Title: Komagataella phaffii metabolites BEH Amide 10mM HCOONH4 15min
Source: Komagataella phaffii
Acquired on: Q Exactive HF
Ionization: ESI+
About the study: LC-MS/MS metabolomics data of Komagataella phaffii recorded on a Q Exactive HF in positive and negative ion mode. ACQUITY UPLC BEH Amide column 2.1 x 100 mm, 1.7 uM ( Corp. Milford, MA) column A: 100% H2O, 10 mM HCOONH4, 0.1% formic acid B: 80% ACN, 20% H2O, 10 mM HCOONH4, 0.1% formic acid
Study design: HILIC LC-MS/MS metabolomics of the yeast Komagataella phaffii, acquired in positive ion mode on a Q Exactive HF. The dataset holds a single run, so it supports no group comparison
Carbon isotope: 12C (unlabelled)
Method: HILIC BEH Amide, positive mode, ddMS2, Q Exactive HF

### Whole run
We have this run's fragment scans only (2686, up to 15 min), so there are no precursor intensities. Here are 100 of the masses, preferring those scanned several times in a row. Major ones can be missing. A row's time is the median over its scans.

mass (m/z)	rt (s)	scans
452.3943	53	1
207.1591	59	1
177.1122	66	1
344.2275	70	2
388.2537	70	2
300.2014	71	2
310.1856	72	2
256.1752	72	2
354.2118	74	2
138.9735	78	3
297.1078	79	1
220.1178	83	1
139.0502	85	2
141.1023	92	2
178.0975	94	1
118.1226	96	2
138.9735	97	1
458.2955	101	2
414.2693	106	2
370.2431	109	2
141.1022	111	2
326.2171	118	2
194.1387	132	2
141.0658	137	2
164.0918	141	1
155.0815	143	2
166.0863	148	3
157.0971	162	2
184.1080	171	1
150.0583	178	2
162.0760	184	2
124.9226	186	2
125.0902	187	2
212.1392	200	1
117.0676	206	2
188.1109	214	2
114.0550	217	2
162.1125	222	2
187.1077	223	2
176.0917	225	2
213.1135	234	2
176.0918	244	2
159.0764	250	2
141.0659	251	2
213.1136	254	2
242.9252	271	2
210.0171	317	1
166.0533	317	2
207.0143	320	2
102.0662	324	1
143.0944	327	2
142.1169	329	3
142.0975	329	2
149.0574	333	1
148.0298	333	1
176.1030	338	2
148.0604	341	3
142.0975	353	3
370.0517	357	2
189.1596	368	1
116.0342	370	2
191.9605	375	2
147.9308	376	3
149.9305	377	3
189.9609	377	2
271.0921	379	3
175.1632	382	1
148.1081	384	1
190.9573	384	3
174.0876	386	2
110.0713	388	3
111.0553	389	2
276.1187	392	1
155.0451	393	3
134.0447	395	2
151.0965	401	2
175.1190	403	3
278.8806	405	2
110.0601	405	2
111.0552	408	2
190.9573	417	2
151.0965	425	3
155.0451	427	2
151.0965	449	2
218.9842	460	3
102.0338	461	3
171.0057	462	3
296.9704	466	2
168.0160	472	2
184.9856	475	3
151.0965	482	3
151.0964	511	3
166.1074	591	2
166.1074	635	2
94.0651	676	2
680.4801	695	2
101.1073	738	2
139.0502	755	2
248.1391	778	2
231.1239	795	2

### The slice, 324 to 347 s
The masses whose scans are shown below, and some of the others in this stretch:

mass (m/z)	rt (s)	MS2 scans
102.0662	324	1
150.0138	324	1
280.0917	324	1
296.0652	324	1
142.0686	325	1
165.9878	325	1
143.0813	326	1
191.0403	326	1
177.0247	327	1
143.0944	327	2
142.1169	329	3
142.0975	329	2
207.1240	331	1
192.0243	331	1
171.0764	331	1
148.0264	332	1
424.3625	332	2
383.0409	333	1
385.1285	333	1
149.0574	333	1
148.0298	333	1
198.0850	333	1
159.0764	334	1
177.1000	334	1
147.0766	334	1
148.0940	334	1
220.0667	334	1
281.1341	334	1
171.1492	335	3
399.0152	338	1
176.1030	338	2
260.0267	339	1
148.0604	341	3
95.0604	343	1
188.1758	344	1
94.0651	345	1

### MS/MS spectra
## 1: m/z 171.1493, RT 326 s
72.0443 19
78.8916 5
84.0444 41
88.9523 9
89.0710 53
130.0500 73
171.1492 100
C9H19N2O+; most likely C9H18N2O as [M+H]+. No structure assigned. A better scan would help confirm this.
Chance of each structure for C9H18N2O [M+H]+: 3-Cyclohexyl-1,1-dimethylurea, CN(C)C(=O)NC1CCCCC1 0.39 | not listed 0.61

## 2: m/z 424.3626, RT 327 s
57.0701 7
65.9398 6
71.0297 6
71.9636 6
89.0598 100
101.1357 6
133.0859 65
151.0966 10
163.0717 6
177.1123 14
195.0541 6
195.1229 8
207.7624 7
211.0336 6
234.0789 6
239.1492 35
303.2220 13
Assigned ions: 239.1492 C10H23O6+, 151.0966 C6H15O4+. Likely Laureth-5, CCCCCCCCCCCCOCCOCCOCCOCCOCCO or a close isomer (C22H46O6, [M+NH4]+). Class: Organooxygen compounds.
Chance of each structure for C22H46O6 [M+NH4]+: Laureth-5, CCCCCCCCCCCCOCCOCCOCCOCCOCCO 0.33 | CCCCCCCCCCC(C)OCCOCCOCCOCCOCCO 0.06 | not listed 0.61

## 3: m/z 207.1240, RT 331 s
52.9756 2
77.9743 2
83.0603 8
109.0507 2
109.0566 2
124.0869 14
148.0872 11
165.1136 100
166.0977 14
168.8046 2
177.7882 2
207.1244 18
Mass differences fit C2H2O to 165.1136. Peaks explained: 166.0977 C8H12N3O+, 165.1136 C8H13N4+, 148.0872 C8H10N3+, 124.0869 C6H10N3+, 83.0603 C4H7N2+. C10H15N4O+; most likely C10H14N4O as [M+H]+. No structure assigned.

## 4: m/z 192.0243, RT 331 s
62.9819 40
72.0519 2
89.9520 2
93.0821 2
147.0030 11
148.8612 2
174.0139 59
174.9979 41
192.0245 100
Mass differences fit NH3 to 174.9979, H2O to 174.0139, CH3NO to 147.0030, C5H7NO3 to 62.9819. No formula scored well. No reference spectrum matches.

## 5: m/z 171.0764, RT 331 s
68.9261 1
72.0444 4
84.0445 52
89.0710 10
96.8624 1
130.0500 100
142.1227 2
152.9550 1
Peaks explained: 130.0500 C5H8NO3+, 89.0710 C3H9N2O+, 84.0445 C4H6NO+. The ion is C7H11N2O3+. Class: Carboxylic acids and derivatives.

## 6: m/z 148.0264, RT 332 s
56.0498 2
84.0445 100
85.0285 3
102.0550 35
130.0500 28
Low-mass fragments fit 84.0445 C4H6NO+. No formula scored well. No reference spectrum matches.

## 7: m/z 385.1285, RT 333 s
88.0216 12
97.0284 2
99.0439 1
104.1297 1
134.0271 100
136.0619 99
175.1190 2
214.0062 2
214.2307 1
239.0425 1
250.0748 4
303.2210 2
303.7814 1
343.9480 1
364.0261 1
Marker ions: 136.0619 protonated adenine. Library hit: S-adenosylhomocysteine; C14H20N6O5S; [M+H]+; Nc1ncnc2c1ncn2C1OC(CSCCC(N)C(=O)O)C(O)C1O. (5-deoxyribonucleosides)

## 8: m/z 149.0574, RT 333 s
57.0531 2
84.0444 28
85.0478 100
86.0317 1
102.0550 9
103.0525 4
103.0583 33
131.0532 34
Low-mass fragments fit 102.0550 C4H8NO2+, 84.0444 C4H6NO+. No formula scored well. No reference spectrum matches.

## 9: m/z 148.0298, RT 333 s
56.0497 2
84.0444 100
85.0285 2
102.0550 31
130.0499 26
Low-mass fragments fit 102.0550 C4H8NO2+, 84.0444 C4H6NO+. No formula scored well. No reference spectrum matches.

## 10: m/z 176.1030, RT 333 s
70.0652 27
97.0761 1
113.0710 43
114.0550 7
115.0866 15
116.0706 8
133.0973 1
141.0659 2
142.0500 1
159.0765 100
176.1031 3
Assigned product ions: 159.0765 C6H11N2O3+, 116.0706 C5H10NO2+, 115.0866 C5H11N2O+, 114.0550 C5H8NO2+, 113.0710 C5H9N2O+, 70.0652 C4H8N+. Putatively Citrulline (C6H13N3O3, [M+H]+): C(N)(=O)NCCCC(N)C(=O)O. Belongs to Organic acids and derivatives / Carboxylic acids and derivatives.

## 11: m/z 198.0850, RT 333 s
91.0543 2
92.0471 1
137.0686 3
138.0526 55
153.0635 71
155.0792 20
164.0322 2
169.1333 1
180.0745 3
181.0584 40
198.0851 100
Elutes with scan 10, and together they fit one molecule, C6H13N3O3, as [M+H]+ there and [M+Na]+ here. The precursor loses H3N (ammonia) to 181.0584, H2O (water) to 180.0745, CHNO (isocyanic acid) to 155.0792. Citrulline, C6H13N3O3, [M+Na]+, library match (level 2). SMILES NC(=O)NCCCC(N)C(=O)O. (Carboxylic acids and derivatives)

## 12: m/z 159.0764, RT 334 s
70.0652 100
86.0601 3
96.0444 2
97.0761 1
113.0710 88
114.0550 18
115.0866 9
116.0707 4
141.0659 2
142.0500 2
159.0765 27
Appears at about the same time as scan 10, and together they fit one molecule, C6H13N3O3, as [M+H]+ there and [M+H-NH3]+ here. The ion is then C6H11N2O3+.

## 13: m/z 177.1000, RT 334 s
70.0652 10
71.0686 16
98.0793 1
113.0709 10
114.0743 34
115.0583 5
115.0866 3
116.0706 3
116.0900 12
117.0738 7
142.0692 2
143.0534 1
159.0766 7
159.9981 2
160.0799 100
Low-mass fragments fit 113.0709 C5H9N2O+, 70.0652 C4H8N+. No formula scored well. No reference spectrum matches.

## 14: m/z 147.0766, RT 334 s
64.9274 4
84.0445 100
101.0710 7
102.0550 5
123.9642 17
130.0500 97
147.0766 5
Losses: H3N (ammonia) to 130.0500, CH3NO (formamide (or NH3 + CO)) to 102.0550, CH2O2 (formic acid (or H2O + CO)) to 101.0710. Level 2: Glutamine | C5H10N2O3 | [M+H]+ | NC(=O)CCC(N)C(=O)O. Compound class: Carboxylic acids and derivatives.

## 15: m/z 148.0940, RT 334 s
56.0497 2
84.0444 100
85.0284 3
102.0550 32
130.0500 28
Low-mass fragments fit 102.0550 C4H8NO2+. No formula scored well. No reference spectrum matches.

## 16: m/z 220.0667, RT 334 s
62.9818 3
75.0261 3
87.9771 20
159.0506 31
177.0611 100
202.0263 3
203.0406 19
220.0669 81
Comes out with scan 10, and together they fit one molecule, C6H13N3O3, as [M+H]+ there and [M+2Na-H]+ here. Going by this scan only: Mass differences fit NH3 to 203.0406, HNCO to 177.0611. No formula scored well. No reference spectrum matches.

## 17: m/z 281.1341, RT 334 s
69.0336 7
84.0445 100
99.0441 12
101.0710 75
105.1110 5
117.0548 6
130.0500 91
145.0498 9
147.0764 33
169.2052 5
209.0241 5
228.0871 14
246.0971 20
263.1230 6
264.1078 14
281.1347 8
Peaks explained: 246.0971 C10H16NO6+, 228.0871 C10H14NO5+, 147.0764 C5H11N2O3+, 130.0500 C5H8NO3+, 101.0710 C4H9N2O+, 84.0445 C4H6NO+. C10H21N2O7+; most likely C10H20N2O7 as [M+H]+. No structure assigned. Class: Carboxylic acids and derivatives.
Chance of each structure for C10H20N2O7 [M+H]+: NC(=O)CCC(N)C(=O)OCC(O)C(O)C(O)CO (in silico) 0.20 | NC(=O)CCC(NCC(O)C(O)C(O)CO)C(=O)O 0.03 | not listed 0.77

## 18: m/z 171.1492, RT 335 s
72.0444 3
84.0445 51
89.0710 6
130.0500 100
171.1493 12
Peaks explained: 89.0710 C3H9N2O+, 84.0445 C4H6NO+. Best ion formula, uncertain: C9H19N2O+. Much of the strong signal is not assigned to this ion.

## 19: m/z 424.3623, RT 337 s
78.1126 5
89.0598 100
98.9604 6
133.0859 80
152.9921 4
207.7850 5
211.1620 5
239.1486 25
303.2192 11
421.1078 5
Likely Laureth-5, CCCCCCCCCCCCOCCOCCOCCOCCOCCO or a close isomer (C22H46O6, [M+NH4]+). Class: Organooxygen compounds.
Chance of each structure for C22H46O6 [M+NH4]+: Laureth-5, CCCCCCCCCCCCOCCOCCOCCOCCOCCO 0.34 | CCCCCCCCCCC(C)OCCOCCOCCOCCOCCO 0.06 | not listed 0.60

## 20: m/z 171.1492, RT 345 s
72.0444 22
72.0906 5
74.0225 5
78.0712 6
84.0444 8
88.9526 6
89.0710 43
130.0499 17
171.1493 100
Fragment formulas: 89.0710 C3H9N2O+, 72.0444 C3H6NO+. Tentatively 3-Cyclohexyl-1,1-dimethylurea, CN(C)C(=O)NC1CCCCC1 or a related isomer (C9H18N2O, [M+H]+).
Chance of each structure for C9H18N2O [M+H]+: 3-Cyclohexyl-1,1-dimethylurea, CN(C)C(=O)NC1CCCCC1 0.31 | not listed 0.69

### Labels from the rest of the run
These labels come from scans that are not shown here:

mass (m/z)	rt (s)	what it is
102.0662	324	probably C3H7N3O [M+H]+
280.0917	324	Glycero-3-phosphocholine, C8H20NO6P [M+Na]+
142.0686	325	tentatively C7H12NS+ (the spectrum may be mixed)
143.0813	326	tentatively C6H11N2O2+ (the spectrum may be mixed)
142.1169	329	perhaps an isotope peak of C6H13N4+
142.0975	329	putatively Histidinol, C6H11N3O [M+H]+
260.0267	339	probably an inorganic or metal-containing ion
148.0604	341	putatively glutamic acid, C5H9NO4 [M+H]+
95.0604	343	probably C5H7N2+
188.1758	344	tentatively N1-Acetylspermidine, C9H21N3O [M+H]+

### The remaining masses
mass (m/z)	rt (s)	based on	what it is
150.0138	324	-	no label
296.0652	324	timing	probably [M+K]+ of the molecule that gives 280.0917 (Glycero-3-phosphocholine)
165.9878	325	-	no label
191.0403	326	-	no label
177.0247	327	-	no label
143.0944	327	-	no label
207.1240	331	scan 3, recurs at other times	probably C10H14N4O [M+H]+ (perhaps background, or a peak's tail)
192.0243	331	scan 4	no label
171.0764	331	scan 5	C7H11N2O3+
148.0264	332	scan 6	no label
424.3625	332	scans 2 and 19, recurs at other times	likely Laureth-5 or an isomer, C22H46O6 [M+NH4]+, usually a lab contaminant (perhaps background, or a peak's tail)
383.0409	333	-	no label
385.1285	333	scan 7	putatively S-adenosylhomocysteine, C14H20N6O5S [M+H]+
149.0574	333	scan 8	no label
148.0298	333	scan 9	no label
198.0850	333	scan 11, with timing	probably [M+Na]+ of the molecule that gives 176.1030 (putatively Citrulline)
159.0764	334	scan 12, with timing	probably [M+H-NH3]+ of the molecule that gives 176.1030 (putatively Citrulline)
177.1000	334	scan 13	no label
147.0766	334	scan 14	putatively Glutamine, C5H10N2O3 [M+H]+
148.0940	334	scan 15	no label
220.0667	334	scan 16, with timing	probably [M+2Na-H]+ of the molecule that gives 176.1030 (putatively Citrulline)
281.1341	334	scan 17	probably C10H20N2O7 [M+H]+
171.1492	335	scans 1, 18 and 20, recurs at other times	tentatively 3-Cyclohexyl-1,1-dimethylurea or an isomer, C9H18N2O [M+H]+ (perhaps background, or a peak's tail)
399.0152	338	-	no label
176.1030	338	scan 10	putatively Citrulline, C6H13N3O3 [M+H]+
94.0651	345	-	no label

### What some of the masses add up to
- At 324 s, 2 masses probably come from one molecule, Glycero-3-phosphocholine (C8H20NO6P): 280.0917 [M+Na]+ and 296.0652 [M+K]+.
- At 338 s, 4 masses probably come from one molecule, putatively Citrulline (C6H13N3O3): 176.1030 [M+H]+, 198.0850 [M+Na]+, 220.0667 [M+2Na-H]+ and 159.0764 [M+H-NH3]+.